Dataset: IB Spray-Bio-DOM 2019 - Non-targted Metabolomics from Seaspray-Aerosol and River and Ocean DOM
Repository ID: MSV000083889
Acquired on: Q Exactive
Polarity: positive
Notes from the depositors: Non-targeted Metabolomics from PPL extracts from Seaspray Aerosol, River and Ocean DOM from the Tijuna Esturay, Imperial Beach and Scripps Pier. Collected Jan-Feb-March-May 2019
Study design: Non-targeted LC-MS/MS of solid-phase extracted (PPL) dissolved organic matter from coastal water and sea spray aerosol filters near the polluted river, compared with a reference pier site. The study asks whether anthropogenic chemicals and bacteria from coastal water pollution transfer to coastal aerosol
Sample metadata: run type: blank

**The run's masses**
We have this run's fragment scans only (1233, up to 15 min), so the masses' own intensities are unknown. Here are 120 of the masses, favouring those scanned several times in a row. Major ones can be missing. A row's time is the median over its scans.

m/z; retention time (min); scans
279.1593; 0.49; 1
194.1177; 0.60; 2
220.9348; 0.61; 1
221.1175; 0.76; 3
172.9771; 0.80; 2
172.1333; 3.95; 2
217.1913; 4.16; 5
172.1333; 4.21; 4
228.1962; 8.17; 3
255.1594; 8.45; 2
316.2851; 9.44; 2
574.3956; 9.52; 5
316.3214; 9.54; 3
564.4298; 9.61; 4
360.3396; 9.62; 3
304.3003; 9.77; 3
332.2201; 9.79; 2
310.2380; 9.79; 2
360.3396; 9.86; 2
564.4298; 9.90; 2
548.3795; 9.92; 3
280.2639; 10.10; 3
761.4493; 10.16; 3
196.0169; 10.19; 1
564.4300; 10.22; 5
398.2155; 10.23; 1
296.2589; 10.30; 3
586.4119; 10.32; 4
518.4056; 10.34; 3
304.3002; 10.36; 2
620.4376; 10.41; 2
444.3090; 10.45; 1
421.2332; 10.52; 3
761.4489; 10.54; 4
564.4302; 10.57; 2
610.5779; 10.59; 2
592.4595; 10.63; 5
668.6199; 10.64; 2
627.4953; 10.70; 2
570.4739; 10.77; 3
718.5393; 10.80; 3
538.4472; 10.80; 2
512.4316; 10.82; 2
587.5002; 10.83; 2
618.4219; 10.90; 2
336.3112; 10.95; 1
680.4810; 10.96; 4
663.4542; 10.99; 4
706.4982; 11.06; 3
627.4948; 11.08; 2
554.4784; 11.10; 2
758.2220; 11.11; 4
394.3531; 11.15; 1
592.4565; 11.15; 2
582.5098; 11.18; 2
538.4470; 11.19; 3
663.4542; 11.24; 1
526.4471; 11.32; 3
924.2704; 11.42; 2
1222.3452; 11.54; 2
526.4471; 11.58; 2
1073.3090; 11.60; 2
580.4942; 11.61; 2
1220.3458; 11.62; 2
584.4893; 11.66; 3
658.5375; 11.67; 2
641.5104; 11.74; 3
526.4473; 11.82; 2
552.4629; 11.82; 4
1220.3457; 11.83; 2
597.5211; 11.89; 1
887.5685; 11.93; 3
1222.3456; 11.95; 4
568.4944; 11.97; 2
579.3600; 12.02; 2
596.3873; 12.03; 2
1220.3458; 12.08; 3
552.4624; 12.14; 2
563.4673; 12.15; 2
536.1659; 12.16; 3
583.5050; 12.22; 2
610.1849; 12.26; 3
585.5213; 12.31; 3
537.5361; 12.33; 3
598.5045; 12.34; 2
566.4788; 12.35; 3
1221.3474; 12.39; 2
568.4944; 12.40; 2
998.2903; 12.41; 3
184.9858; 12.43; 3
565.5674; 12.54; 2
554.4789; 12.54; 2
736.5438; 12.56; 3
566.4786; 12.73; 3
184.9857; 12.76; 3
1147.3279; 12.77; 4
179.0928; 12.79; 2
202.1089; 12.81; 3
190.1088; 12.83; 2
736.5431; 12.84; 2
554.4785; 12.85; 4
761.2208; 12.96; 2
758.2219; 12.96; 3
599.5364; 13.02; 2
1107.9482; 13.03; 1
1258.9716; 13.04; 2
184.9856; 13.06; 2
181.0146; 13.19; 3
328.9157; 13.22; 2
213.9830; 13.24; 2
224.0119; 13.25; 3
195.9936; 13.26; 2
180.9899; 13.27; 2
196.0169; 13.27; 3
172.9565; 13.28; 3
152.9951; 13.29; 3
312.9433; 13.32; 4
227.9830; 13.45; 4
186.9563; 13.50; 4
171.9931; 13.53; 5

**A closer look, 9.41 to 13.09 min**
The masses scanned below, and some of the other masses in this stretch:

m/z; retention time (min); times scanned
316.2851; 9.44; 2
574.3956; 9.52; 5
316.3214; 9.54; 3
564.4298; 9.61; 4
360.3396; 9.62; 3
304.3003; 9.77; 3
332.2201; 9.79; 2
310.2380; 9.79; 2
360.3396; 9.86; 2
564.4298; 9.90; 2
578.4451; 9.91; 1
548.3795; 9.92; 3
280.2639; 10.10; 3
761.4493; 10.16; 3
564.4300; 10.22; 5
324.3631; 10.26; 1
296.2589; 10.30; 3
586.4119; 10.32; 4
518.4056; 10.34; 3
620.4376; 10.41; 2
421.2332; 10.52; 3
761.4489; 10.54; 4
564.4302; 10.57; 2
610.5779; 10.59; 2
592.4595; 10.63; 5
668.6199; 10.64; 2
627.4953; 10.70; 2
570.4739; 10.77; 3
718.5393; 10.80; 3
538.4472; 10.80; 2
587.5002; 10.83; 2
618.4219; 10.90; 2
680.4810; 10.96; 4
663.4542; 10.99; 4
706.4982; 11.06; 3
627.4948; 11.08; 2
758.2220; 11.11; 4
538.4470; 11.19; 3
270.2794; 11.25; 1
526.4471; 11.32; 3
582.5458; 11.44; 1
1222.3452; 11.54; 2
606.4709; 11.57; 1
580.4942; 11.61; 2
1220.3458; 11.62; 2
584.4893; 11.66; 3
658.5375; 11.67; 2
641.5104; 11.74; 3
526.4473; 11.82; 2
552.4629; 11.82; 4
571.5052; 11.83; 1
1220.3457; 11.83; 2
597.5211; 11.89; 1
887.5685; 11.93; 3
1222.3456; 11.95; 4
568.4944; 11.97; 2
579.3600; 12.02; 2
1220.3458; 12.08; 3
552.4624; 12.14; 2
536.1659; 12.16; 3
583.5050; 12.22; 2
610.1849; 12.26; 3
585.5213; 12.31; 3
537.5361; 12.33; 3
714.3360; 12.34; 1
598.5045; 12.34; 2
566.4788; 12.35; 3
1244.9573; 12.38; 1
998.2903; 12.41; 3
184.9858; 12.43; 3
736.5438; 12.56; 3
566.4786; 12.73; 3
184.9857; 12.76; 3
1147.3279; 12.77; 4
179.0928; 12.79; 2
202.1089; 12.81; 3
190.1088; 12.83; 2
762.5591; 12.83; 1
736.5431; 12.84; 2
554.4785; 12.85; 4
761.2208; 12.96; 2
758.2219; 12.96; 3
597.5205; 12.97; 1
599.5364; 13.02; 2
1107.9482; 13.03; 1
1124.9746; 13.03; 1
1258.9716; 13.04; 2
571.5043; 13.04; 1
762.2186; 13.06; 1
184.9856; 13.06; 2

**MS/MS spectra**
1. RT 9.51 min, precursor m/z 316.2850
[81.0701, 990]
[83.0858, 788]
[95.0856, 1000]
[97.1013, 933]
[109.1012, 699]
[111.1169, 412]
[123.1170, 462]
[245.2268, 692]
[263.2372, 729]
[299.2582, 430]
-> Ion formula C18H38NO3+; adduct and structure open.
Assigned peaks:
- 299.2582 C18H35O3+
- 263.2372 C18H31O+
- 245.2268 C18H29+
- 123.1170 C9H15+
- 111.1169 C8H15+
- 109.1012 C8H13+
- 97.1013 C7H13+
- 95.0856 C7H11+
- 83.0858 C6H11+
- 81.0701 C6H9+

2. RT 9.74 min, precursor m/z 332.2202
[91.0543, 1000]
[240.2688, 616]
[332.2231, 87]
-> Ion formula C18H31NNaO3+; adduct and structure open. Another ion of the same compound would help confirm this.
Assigned peaks:
- 332.2231 precursor
- 91.0543 C7H7+

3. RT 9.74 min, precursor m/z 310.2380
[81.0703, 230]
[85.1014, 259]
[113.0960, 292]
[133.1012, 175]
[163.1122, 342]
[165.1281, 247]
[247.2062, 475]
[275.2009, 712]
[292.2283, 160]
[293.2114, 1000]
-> Ion formula C18H32NO3+; adduct and structure open.
Assigned peaks:
- 293.2114 C18H29O3+
- 292.2283 C18H30NO2+
- 275.2009 C18H27O2+
- 247.2062 C17H27O+
- 165.1281 C11H17O+
- 163.1122 C11H15O+
- 133.1012 C10H13+
- 113.0960 C7H13O+
- 85.1014 C6H13+
- 81.0703 C6H9+

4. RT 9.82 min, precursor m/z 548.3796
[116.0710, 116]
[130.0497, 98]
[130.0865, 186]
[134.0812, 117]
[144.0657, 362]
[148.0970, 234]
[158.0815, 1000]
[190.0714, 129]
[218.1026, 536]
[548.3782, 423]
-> Formula only (level 4): C28H53NO9, [M+H]+.
Assigned peaks:
- 548.3782 precursor
- 218.1026 C9H16NO5+
- 190.0714 C7H12NO5+
- 158.0815 C7H12NO3+
- 148.0970 C6H14NO3+
- 144.0657 C6H10NO3+
- 134.0812 C5H12NO3+
- 130.0865 C6H12NO2+
- 130.0497 C5H8NO3+
- 116.0710 C5H10NO2+

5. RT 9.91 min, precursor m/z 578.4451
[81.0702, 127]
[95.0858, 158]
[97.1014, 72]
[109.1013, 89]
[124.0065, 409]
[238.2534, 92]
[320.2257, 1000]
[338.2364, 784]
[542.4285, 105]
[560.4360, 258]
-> C31H64NO6S+; most likely C31H63NO6S as [M+H]+. No structure assigned. Class: Fatty Acyls.
Assigned peaks:
- 560.4360 C31H62NO5S+
- 338.2364 C16H36NO4S+
- 320.2257 C16H34NO3S+
- 238.2534 C16H32N+
- 124.0065 C2H6NO3S+
- 109.1013 C8H13+
- 97.1014 C7H13+
- 95.0858 C7H11+
- 81.0702 C6H9+
Chance of each structure for C31H63NO6S [M+H]+:
- CCCCCCCCCCCCCC(O)C(=O)NC(CS(=O)(=O)O)C(O)CCCCCCCCCCCCC, p=0.12
- CC(C)CCCCCCCCCCC(O)C(=O)NC(CS(=O)(=O)O)C(O)CCCCCCCCCCC(C)C (in silico), p=0.08
- other, p=0.80

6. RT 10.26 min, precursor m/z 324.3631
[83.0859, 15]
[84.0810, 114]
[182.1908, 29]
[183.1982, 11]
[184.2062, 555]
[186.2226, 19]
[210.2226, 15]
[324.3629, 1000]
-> Ion formula C22H46N+; adduct and structure open.
Assigned peaks:
- 324.3629 precursor
- 184.2062 C12H26N+
- 182.1908 C12H24N+
- 84.0810 C5H10N+

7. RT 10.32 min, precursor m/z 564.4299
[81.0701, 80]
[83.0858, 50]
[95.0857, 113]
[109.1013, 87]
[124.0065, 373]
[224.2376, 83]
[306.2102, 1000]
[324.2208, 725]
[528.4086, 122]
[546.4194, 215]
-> C30H62NO6S+; most likely C30H61NO6S as [M+H]+. No structure assigned. Class: Fatty Acyls.
Assigned peaks:
- 546.4194 C30H60NO5S+
- 528.4086 C30H58NO4S+
- 324.2208 C15H34NO4S+
- 306.2102 C15H32NO3S+
- 224.2376 C15H30N+
- 124.0065 C2H6NO3S+
- 109.1013 C8H13+
- 95.0857 C7H11+
- 83.0858 C6H11+
- 81.0701 C6H9+
Chance of each structure for C30H61NO6S [M+H]+:
- CCCCCCCCCCCCCC(O)C(=O)NC(CS(=O)(=O)O)C(O)CCCCCCCCCCCC, p=0.13
- other, p=0.87

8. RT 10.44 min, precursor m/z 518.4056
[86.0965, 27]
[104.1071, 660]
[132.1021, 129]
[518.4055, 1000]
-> Ion formula C28H56NO7+; adduct and structure open.
Assigned peaks:
- 518.4055 precursor
- 132.1021 C6H14NO2+
- 104.1071 C5H14NO+
- 86.0965 C5H12N+

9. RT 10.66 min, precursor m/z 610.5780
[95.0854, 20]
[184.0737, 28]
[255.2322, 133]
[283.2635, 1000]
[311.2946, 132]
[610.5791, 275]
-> Ion formula C38H76NO4+; adduct and structure open.
Assigned peaks:
- 610.5791 precursor
- 311.2946 C20H39O2+
- 283.2635 C18H35O2+
- 255.2322 C16H31O2+

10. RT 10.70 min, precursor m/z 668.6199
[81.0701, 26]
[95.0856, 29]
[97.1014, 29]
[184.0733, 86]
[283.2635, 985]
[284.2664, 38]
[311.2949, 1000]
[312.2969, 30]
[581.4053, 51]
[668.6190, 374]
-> Best ion formula, uncertain: C41H82NO5+.
Assigned peaks:
- 668.6190 precursor
- 311.2949 C20H39O2+
- 283.2635 C18H35O2+

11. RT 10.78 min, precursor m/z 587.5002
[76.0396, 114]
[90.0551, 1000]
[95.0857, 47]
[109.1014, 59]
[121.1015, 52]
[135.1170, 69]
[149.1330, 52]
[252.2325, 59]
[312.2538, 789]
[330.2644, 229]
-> Ion formula C33H67N2O6+; adduct and structure open. Another ion of the same compound would help confirm this.
Assigned peaks:
- 330.2644 C18H36NO4+
- 312.2538 C18H34NO3+
- 252.2325 C16H30NO+
- 149.1330 C11H17+
- 135.1170 C10H15+
- 121.1015 C9H13+
- 109.1014 C8H13+
- 95.0857 C7H11+
- 90.0551 C3H8NO2+
- 76.0396 C2H6NO2+

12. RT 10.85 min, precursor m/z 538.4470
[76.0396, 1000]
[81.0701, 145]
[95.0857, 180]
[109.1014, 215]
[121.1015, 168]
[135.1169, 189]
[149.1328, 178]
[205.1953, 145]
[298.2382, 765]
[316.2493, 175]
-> Ion formula C32H60NO5+; adduct and structure open. Class: Carboxylic acids and derivatives.
Assigned peaks:
- 316.2493 C17H34NO4+
- 298.2382 C17H32NO3+
- 205.1953 C15H25+
- 149.1328 C11H17+
- 135.1169 C10H15+
- 121.1015 C9H13+
- 109.1014 C8H13+
- 95.0857 C7H11+
- 81.0701 C6H9+
- 76.0396 C2H6NO2+

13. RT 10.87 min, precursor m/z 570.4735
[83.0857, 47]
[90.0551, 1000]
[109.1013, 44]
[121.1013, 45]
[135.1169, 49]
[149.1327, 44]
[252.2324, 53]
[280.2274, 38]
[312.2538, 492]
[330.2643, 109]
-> Ion formula C33H64NO6+; adduct and structure open. Class: Carboxylic acids and derivatives.
Assigned peaks:
- 330.2643 C18H36NO4+
- 312.2538 C18H34NO3+
- 252.2324 C16H30NO+
- 149.1327 C11H17+
- 135.1169 C10H15+
- 121.1013 C9H13+
- 109.1013 C8H13+
- 90.0551 C3H8NO2+
- 83.0857 C6H11+

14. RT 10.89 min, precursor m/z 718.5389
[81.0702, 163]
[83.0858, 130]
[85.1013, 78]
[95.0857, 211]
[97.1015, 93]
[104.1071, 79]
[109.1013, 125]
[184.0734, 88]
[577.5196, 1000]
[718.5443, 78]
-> Ion formula C39H77NO8P+; adduct and structure open. Class: Glycerophospholipids.
Assigned peaks:
- 718.5443 precursor
- 577.5196 C37H69O4+
- 184.0734 C5H15NO4P+
- 109.1013 C8H13+
- 104.1071 C5H14NO+
- 97.1015 C7H13+
- 95.0857 C7H11+
- 85.1013 C6H13+
- 83.0858 C6H11+
- 81.0702 C6H9+

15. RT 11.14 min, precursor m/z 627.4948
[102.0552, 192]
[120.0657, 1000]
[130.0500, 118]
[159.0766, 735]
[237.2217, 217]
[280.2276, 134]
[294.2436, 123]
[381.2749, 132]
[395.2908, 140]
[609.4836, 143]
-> Best ion formula, uncertain: C35H67N2O7+. Class: Carboxylic acids and derivatives.
Assigned peaks:
- 609.4836 C35H65N2O6+
- 395.2908 C22H39N2O4+
- 381.2749 C21H37N2O4+
- 294.2436 C18H32NO2+
- 280.2276 C17H30NO2+
- 237.2217 C16H29O+
- 159.0766 C6H11N2O3+
- 130.0500 C5H8NO3+
- 120.0657 C4H10NO3+
- 102.0552 C4H8NO2+

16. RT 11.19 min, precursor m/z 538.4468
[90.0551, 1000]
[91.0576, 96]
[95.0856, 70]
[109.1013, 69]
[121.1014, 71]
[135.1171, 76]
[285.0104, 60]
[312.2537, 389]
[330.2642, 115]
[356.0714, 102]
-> C32H60NO5+; most likely C32H59NO5 as [M+H]+. No structure assigned. Class: Carboxylic acids and derivatives.
Assigned peaks:
- 330.2642 C18H36NO4+
- 312.2537 C18H34NO3+
- 135.1171 C10H15+
- 121.1014 C9H13+
- 109.1013 C8H13+
- 95.0856 C7H11+
- 90.0551 C3H8NO2+

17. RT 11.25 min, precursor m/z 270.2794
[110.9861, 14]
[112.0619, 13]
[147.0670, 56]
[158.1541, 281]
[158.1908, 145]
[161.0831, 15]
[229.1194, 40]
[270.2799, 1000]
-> Ion formula C17H36NO+; adduct and structure open.
Assigned peaks:
- 270.2799 precursor
- 158.1908 C10H24N+
- 158.1541 C9H20NO+
Chance of each structure for C17H35NO [M+H]+:
- N-octylnonanamide, CCCCCCCCNC(=O)CCCCCCCC, p=0.20
- other, p=0.80

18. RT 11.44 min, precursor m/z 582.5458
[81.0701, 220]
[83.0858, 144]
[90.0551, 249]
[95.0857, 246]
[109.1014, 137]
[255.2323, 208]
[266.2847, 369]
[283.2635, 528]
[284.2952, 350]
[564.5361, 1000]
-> Ion formula C36H72NO4+; adduct and structure open. Class: Sphingolipids.
Assigned peaks:
- 564.5361 C36H70NO3+
- 284.2952 C18H38NO+
- 283.2635 C18H35O2+
- 266.2847 C18H36N+
- 255.2323 C16H31O2+
- 109.1014 C8H13+
- 95.0857 C7H11+
- 90.0551 C3H8NO2+
- 83.0858 C6H11+
- 81.0701 C6H9+

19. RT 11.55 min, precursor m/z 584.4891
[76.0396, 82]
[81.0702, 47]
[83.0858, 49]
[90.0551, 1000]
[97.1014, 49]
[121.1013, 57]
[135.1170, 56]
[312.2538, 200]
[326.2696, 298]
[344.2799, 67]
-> Best ion formula, uncertain: C34H66NO6+. Class: Carboxylic acids and derivatives.
Assigned peaks:
- 344.2799 C19H38NO4+
- 326.2696 C19H36NO3+
- 312.2538 C18H34NO3+
- 135.1170 C10H15+
- 121.1013 C9H13+
- 97.1014 C7H13+
- 90.0551 C3H8NO2+
- 83.0858 C6H11+
- 81.0702 C6H9+
- 76.0396 C2H6NO2+

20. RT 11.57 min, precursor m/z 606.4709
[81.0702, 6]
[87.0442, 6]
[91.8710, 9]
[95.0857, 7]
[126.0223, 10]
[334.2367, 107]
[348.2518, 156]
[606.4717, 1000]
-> Best ion formula, uncertain: C34H65NNaO6+. Another ion of the same compound would help confirm this.
Assigned peaks:
- 606.4717 precursor
- 348.2518 C19H35NNaO3+
- 334.2367 C18H33NNaO3+
- 95.0857 C7H11+
- 81.0702 C6H9+

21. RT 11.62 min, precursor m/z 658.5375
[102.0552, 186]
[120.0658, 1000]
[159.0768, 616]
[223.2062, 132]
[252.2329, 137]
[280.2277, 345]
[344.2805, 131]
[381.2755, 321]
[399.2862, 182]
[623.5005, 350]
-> Tentatively Topostin D (D640), CCCCCCCCCCCCCC(CC(=O)NCC(=O)NC(CO)C(=O)O)OC(=O)CCCCCCCCCCCC(C)C or a related isomer (C36H68N2O7, [M+NH4]+). Class: Carboxylic acids and derivatives.
Assigned peaks:
- 623.5005 C36H67N2O6+
- 399.2862 C21H39N2O5+
- 344.2805 C19H38NO4+
- 280.2277 C17H30NO2+
- 252.2329 C16H30NO+
- 223.2062 C15H27O+
- 159.0768 C6H11N2O3+
- 120.0658 C4H10NO3+
- 102.0552 C4H8NO2+

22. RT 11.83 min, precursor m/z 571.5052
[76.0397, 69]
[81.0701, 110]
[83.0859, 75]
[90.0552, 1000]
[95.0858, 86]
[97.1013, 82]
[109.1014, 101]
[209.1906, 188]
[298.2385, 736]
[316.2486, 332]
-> Formula candidates: C33H67N2O5+ 0.77. Under C33H67N2O5+: fragments: 316.2486 C17H34NO4+, 298.2385 C17H32NO3+, 209.1906 C14H25O+, 109.1014 C8H13+, 97.1013 C7H13+, 95.0858 C7H11+, 90.0552 C3H8NO2+, 83.0859 C6H11+, 81.0701 C6H9+, 76.0397 C2H6NO2+.

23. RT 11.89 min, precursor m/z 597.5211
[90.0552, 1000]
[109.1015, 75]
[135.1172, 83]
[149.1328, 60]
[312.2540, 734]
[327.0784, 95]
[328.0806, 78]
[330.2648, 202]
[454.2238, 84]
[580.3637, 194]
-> Ion formula C35H69N2O5+; adduct and structure open. Class: Carboxylic acids and derivatives.
Assigned peaks:
- 330.2648 C18H36NO4+
- 312.2540 C18H34NO3+
- 149.1328 C11H17+
- 135.1172 C10H15+
- 109.1015 C8H13+
- 90.0552 C3H8NO2+

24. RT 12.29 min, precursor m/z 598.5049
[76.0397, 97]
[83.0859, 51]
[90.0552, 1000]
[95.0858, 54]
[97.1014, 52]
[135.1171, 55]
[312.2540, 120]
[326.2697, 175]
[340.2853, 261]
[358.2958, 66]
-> Ion formula C35H68NO6+; adduct and structure open. Class: Carboxylic acids and derivatives.
Assigned peaks:
- 358.2958 C20H40NO4+
- 340.2853 C20H38NO3+
- 326.2697 C19H36NO3+
- 312.2540 C18H34NO3+
- 135.1171 C10H15+
- 97.1014 C7H13+
- 95.0858 C7H11+
- 90.0552 C3H8NO2+
- 83.0859 C6H11+
- 76.0397 C2H6NO2+

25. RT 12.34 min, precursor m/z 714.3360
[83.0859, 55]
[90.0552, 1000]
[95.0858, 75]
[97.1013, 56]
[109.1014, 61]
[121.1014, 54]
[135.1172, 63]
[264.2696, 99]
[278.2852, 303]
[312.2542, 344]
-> Formula candidates: C34H52NO15+ 0.12. By mass alone: 135.1172 C10H15+, 121.1014 C9H13+, 109.1014 C8H13+, 97.1013 C7H13+, 95.0858 C7H11+, 90.0552 C3H8NO2+, 83.0859 C6H11+.

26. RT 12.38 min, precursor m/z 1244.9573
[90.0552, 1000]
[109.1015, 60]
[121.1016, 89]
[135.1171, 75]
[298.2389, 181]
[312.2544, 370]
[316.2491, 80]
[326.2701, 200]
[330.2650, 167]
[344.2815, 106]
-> By mass alone: 135.1171 C10H15+, 121.1016 C9H13+, 109.1015 C8H13+, 90.0552 C3H8NO2+.

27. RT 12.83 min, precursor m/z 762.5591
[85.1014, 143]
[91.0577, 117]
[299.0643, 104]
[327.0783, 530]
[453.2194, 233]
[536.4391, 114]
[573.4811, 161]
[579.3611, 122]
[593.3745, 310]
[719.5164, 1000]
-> By mass alone: 85.1014 C6H13+.

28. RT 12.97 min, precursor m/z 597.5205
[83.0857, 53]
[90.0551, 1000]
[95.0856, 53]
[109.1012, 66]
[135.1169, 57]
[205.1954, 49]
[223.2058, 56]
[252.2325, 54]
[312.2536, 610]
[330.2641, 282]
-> Ion formula C35H69N2O5+; adduct and structure open. Class: Carboxylic acids and derivatives.
Assigned peaks:
- 330.2641 C18H36NO4+
- 312.2536 C18H34NO3+
- 252.2325 C16H30NO+
- 223.2058 C15H27O+
- 205.1954 C15H25+
- 135.1169 C10H15+
- 109.1012 C8H13+
- 95.0856 C7H11+
- 90.0551 C3H8NO2+
- 83.0857 C6H11+

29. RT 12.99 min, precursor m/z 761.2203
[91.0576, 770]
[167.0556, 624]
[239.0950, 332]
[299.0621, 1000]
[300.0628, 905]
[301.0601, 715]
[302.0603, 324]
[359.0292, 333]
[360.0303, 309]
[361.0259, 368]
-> No confident match or formula.

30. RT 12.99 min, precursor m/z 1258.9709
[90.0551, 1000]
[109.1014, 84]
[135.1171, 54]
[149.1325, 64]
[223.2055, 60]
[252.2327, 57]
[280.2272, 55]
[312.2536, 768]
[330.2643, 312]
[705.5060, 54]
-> By mass alone: 149.1325 C11H17+, 135.1171 C10H15+, 109.1014 C8H13+, 90.0551 C3H8NO2+.

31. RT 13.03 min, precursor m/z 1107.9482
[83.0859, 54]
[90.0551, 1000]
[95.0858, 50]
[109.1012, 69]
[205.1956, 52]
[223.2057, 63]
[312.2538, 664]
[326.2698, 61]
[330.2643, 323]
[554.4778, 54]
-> C66H127N2O10+; most likely C33H63NO5 as [2M+H]+. No structure assigned. Class: Carboxylic acids and derivatives. Another ion of the same compound would help confirm this.
Assigned peaks:
- 330.2643 C18H36NO4+
- 326.2698 C19H36NO3+
- 312.2538 C18H34NO3+
- 223.2057 C15H27O+
- 205.1956 C15H25+
- 109.1012 C8H13+
- 95.0858 C7H11+
- 90.0551 C3H8NO2+
- 83.0859 C6H11+

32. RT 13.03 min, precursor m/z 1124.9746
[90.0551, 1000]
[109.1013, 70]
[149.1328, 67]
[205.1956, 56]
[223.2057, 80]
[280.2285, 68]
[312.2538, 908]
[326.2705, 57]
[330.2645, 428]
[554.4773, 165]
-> Comes out with scan 31, and the two masses fit one molecule, C33H63NO5, as [2M+H]+ there and [2M+NH4]+ here. So this ion is probably C66H130N3O10+.
Assigned peaks:
- 330.2645 C18H36NO4+
- 326.2705 C19H36NO3+
- 312.2538 C18H34NO3+
- 280.2285 C17H30NO2+
- 223.2057 C15H27O+
- 205.1956 C15H25+
- 149.1328 C11H17+
- 109.1013 C8H13+
- 90.0551 C3H8NO2+

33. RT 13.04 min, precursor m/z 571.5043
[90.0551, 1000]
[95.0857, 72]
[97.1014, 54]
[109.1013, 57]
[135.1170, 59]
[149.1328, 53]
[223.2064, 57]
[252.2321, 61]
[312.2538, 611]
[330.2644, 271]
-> Comes out with scan 31, and together they fit one molecule, C33H63NO5, as [2M+H]+ there and [M+NH4]+ here. That would make the ion C33H67N2O5+.
Assigned peaks:
- 330.2644 C18H36NO4+
- 312.2538 C18H34NO3+
- 252.2321 C16H30NO+
- 223.2064 C15H27O+
- 149.1328 C11H17+
- 135.1170 C10H15+
- 109.1013 C8H13+
- 97.1014 C7H13+
- 95.0857 C7H11+
- 90.0551 C3H8NO2+

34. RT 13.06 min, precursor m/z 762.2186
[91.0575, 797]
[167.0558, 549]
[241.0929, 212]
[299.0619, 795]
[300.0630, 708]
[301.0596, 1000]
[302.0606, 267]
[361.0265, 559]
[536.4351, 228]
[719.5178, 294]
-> Unknown.

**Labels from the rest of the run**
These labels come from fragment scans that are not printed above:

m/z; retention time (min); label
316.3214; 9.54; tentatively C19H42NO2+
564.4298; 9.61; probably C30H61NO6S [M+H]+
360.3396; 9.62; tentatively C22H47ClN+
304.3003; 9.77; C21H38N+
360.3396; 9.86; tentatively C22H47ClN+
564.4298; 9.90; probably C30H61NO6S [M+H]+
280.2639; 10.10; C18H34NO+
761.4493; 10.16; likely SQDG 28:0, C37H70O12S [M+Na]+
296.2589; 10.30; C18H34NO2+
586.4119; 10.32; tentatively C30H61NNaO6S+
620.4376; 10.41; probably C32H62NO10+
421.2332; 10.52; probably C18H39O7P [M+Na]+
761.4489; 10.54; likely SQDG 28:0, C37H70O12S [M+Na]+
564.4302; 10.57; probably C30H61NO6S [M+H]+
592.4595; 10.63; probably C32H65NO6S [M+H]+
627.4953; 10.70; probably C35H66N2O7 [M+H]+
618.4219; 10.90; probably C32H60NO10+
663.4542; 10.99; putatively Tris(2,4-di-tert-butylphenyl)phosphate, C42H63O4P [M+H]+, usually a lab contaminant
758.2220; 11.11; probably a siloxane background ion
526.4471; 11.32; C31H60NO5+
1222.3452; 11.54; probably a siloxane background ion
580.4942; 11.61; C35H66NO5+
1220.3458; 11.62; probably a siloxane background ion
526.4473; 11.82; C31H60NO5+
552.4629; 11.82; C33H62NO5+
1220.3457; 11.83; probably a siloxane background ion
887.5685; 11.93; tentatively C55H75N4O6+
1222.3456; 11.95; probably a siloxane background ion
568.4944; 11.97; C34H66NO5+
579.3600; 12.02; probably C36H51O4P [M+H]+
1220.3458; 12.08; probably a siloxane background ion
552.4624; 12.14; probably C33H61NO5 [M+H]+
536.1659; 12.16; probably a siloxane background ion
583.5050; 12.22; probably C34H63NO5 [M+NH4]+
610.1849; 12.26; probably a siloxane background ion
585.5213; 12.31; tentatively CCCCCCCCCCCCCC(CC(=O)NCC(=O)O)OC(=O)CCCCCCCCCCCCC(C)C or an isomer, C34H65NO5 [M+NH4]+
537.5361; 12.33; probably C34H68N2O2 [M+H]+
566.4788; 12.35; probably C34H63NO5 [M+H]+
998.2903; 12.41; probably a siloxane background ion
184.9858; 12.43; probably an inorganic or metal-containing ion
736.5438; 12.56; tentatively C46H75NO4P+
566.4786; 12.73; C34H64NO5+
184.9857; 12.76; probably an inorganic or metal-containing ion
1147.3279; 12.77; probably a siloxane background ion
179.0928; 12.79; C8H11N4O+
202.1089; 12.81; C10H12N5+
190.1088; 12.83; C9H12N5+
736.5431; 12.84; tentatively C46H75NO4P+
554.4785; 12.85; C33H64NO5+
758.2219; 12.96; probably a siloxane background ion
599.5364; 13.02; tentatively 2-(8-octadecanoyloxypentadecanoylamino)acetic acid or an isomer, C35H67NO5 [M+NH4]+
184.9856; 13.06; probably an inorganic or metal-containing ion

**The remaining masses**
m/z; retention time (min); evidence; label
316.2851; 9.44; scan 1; C18H38NO3+
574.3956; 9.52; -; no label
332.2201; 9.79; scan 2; probably C18H31NNaO3+
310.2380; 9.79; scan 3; C18H32NO3+
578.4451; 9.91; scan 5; probably C31H63NO6S [M+H]+
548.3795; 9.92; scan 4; probably C28H53NO9 [M+H]+
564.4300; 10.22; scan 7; probably C30H61NO6S [M+H]+
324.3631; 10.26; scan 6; C22H46N+
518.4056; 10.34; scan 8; C28H56NO7+
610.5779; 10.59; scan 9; C38H76NO4+
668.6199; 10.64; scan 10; tentatively C41H82NO5+
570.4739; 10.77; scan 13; C33H64NO6+
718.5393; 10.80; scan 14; C39H77NO8P+
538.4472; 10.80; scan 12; C32H60NO5+
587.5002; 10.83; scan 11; probably C33H67N2O6+
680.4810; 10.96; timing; probably [M+NH4]+ of the molecule that gives 663.4542 (putatively Tris(2,4-di-tert-butylphenyl)phosphate), usually a lab contaminant
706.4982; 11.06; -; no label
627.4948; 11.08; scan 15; tentatively C35H67N2O7+
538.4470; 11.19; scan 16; probably C32H59NO5 [M+H]+
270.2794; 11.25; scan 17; C17H36NO+
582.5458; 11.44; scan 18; C36H72NO4+
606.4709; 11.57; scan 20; tentatively C34H65NNaO6+
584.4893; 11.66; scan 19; tentatively C34H66NO6+
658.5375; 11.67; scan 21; tentatively Topostin D (D640) or an isomer, C36H68N2O7 [M+NH4]+
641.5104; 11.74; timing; probably [M+H]+ of the molecule that gives 658.5375 (tentatively Topostin D (D640) or an isomer)
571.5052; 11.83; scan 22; no label
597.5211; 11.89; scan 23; C35H69N2O5+
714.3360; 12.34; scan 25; no label
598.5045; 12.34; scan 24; C35H68NO6+
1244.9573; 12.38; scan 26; no label
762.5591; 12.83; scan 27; no label
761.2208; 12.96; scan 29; no label
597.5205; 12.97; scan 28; C35H69N2O5+
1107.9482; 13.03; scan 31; probably C33H63NO5 [2M+H]+
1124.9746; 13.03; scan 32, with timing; probably [2M+NH4]+ of the molecule that gives 1107.9482 (C33H63NO5)
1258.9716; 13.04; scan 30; no label
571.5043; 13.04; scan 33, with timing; probably [M+NH4]+ of the molecule that gives 1107.9482 (C33H63NO5)
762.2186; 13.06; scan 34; no label

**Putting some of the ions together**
- At 10.99 min, 2 masses probably come from one molecule, putatively Tris(2,4-di-tert-butylphenyl)phosphate (C42H63O4P), usually a lab contaminant: 663.4542 [M+H]+ and 680.4810 [M+NH4]+.
- At 11.67 min, 2 masses probably come from one molecule, tentatively Topostin D (D640) or an isomer (C36H68N2O7): 658.5375 [M+NH4]+ and 641.5104 [M+H]+.
- At 13.03 min, 3 masses probably come from one molecule, C33H63NO5: 1107.9482 [2M+H]+, 571.5043 [M+NH4]+ and 1124.9746 [2M+NH4]+.